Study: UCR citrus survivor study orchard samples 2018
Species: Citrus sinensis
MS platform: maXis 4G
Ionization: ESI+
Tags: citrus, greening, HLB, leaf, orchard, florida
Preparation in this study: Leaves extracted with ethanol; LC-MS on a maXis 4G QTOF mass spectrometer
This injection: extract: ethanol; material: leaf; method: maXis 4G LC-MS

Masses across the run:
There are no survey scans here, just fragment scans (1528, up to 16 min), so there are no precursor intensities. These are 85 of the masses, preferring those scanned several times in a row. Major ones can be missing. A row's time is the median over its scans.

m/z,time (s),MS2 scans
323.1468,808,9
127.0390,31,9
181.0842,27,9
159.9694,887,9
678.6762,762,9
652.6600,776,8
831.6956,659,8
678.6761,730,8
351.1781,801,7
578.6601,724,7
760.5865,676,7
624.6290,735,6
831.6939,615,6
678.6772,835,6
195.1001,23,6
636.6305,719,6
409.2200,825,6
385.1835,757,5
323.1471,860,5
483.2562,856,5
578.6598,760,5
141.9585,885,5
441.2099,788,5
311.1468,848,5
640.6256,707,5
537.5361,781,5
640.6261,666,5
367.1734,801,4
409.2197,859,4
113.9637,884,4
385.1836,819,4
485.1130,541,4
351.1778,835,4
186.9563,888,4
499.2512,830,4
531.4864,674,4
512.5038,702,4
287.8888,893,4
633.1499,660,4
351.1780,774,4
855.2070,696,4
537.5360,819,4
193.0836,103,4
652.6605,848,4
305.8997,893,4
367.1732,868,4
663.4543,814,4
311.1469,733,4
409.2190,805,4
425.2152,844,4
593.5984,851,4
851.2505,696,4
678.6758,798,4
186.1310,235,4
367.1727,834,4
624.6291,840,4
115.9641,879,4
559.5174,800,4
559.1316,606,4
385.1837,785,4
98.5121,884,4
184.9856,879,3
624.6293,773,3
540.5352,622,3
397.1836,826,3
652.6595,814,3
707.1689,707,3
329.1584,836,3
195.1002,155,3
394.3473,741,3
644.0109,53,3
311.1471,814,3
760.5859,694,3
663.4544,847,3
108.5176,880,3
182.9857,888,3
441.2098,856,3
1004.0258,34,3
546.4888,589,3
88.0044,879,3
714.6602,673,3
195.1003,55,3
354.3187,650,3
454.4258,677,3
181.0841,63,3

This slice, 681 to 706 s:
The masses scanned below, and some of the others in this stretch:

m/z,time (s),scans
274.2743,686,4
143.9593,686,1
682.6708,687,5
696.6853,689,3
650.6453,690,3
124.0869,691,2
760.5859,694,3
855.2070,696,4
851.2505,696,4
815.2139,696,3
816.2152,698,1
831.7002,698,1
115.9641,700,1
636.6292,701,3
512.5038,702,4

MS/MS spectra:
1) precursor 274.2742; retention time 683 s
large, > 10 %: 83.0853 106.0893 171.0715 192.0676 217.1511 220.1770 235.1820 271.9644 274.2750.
The ion is C16H36NO2+.

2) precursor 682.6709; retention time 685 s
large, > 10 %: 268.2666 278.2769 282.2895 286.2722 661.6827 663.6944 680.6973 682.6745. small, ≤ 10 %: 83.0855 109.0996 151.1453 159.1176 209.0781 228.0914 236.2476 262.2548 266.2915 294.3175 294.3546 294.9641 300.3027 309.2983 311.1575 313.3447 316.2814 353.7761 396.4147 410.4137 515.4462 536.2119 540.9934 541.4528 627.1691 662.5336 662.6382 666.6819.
Fragment formulas: 313.3447 C21H45O+, 159.1176 C12H15+, 83.0855 C6H11+. Ion formula probably C43H88NO4+.

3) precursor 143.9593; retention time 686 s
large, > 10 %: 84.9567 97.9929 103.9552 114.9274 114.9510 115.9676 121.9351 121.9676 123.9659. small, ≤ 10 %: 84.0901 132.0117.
Likely inorganic or metal-containing ion. (p = 0.65)

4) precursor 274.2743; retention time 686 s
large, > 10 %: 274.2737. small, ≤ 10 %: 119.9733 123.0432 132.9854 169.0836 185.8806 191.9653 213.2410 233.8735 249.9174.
Ion formula probably C16H36NO2+.

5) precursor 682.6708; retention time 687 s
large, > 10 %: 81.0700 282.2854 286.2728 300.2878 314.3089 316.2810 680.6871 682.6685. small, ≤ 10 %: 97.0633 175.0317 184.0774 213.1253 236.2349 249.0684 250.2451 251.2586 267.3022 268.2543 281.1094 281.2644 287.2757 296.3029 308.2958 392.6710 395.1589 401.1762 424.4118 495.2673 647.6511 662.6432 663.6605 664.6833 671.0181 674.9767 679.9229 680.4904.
By mass alone: 81.0700 C6H9+. No confident formula. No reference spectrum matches.

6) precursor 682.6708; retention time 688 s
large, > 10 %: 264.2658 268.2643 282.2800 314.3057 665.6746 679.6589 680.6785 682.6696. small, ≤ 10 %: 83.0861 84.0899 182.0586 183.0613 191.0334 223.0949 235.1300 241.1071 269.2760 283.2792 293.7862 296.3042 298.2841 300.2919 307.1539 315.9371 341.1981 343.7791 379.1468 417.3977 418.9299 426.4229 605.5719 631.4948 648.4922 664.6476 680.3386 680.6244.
Fragment formulas: 314.3057 C19H40NO2+, 282.2800 C18H36NO+, 268.2643 C17H34NO+, 83.0861 C6H11+. Ion formula probably C43H88NO4+.

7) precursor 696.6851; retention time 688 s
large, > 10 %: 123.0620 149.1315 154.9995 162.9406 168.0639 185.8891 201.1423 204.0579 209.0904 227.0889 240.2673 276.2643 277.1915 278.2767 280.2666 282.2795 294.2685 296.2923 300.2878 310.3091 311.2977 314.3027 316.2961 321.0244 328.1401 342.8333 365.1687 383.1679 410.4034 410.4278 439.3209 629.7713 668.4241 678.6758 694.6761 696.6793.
Precursor loses H2O to 678.6758. By mass alone: 149.1315 C11H17+. No confident formula. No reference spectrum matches.

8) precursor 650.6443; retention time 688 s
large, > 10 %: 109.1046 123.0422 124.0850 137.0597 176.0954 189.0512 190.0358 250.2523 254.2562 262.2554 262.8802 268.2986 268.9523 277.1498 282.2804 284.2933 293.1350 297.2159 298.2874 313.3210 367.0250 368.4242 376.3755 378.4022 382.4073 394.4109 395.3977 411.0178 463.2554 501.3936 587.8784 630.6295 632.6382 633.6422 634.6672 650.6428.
Assigned product ions: 284.2933 C18H38NO+, 268.2986 C18H38N+, 250.2523 C17H32N+. Ion formula probably C42H84NO3+.

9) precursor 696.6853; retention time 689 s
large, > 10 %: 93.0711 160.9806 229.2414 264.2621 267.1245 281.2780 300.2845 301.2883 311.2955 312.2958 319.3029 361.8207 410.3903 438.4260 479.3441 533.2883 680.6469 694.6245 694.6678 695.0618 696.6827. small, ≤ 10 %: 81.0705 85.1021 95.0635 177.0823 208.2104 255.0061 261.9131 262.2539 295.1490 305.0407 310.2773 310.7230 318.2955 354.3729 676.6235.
Ion formula probably C44H90NO4+. A better scan would help confirm this.

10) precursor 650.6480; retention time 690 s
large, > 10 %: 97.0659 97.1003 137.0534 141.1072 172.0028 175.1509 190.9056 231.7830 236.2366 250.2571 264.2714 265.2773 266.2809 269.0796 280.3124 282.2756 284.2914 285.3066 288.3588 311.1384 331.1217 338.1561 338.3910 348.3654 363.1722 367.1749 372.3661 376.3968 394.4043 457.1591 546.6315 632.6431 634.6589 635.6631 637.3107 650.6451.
Ion formula probably C42H84NO3+. A better scan would help confirm this. Some main peaks are unassigned, so the spectrum may be mixed.

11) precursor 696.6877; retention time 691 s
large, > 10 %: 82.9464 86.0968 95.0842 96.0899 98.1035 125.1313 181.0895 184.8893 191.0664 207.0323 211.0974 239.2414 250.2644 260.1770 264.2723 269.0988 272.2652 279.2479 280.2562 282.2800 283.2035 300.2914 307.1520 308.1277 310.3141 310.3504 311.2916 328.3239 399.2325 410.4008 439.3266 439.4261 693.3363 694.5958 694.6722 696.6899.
Fragments: 410.4008 C26H52NO2+, 282.2800 C18H36NO+. Ion formula probably C44H90NO4+.

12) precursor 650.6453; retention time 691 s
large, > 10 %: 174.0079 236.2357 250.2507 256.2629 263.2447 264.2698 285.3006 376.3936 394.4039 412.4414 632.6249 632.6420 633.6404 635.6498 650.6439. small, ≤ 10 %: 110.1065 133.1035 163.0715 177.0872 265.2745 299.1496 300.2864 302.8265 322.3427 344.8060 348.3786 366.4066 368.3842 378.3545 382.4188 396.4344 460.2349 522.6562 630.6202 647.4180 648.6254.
Assigned product ions: 394.4039 C26H52NO+, 376.3936 C26H50N+, 264.2698 C18H34N+. Probably Cer 42:1;O2, C42H83NO3, as [M+H]+.

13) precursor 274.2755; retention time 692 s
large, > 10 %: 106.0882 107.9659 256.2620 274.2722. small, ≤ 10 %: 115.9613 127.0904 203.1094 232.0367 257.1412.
Ion formula probably C16H36NO2+. A better scan would help confirm this.

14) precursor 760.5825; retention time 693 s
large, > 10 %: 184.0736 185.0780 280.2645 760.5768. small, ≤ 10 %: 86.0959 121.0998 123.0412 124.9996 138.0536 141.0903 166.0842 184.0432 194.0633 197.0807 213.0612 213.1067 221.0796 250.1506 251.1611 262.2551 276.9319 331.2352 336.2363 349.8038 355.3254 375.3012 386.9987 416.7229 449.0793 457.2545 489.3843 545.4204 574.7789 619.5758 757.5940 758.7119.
Assigned ions: 280.2645 C18H34NO+, 184.0736 C5H15NO4P+. [M+H]+ of PC 34:1, C42H82NO8P (rule-based lipid annotation).

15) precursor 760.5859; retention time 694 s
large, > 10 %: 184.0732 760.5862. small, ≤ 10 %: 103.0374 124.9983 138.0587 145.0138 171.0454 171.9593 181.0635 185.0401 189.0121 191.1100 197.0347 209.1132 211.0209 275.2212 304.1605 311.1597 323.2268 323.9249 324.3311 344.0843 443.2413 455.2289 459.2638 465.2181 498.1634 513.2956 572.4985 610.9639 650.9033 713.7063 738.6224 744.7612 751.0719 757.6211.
Fragment formulas: 275.2212 C15H31O4+, 184.0732 C5H15NO4P+. Lipid: PC 34:1 (C42H82NO8P, [M+H]+). Only the total of carbons and double bonds is known.

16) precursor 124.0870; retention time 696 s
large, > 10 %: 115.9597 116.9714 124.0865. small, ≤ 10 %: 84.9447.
Likely inorganic or metal-containing ion. (p = 0.80)

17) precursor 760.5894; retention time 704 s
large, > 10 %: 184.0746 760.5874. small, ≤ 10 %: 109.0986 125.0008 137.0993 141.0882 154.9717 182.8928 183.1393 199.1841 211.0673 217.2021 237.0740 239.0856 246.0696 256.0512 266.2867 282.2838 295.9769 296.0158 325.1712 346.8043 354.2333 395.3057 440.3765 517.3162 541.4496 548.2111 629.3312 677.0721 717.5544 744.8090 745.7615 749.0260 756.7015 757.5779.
Level 3: PC 34:1 | C42H82NO8P | [M+H]+.

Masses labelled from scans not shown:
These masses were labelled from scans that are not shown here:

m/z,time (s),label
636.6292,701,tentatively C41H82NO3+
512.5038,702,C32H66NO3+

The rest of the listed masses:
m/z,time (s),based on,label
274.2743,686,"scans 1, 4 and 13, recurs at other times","probably C16H36NO2+ (perhaps background, or a peak's tail)"
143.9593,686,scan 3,probably an inorganic or metal-containing ion
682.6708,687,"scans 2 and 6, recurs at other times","tentatively C43H88NO4+ (perhaps background, or a peak's tail)"
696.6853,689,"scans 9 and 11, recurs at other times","tentatively C44H90NO4+ (perhaps background, or a peak's tail)"
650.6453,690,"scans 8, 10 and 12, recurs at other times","likely Cer 42:1;O2, C42H83NO3 [M+H]+ (perhaps background, or a peak's tail)"
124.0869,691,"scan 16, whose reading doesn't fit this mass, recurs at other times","unlabelled (perhaps background, or a peak's tail)"
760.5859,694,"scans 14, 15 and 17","PC 34:1, C42H82NO8P [M+H]+"
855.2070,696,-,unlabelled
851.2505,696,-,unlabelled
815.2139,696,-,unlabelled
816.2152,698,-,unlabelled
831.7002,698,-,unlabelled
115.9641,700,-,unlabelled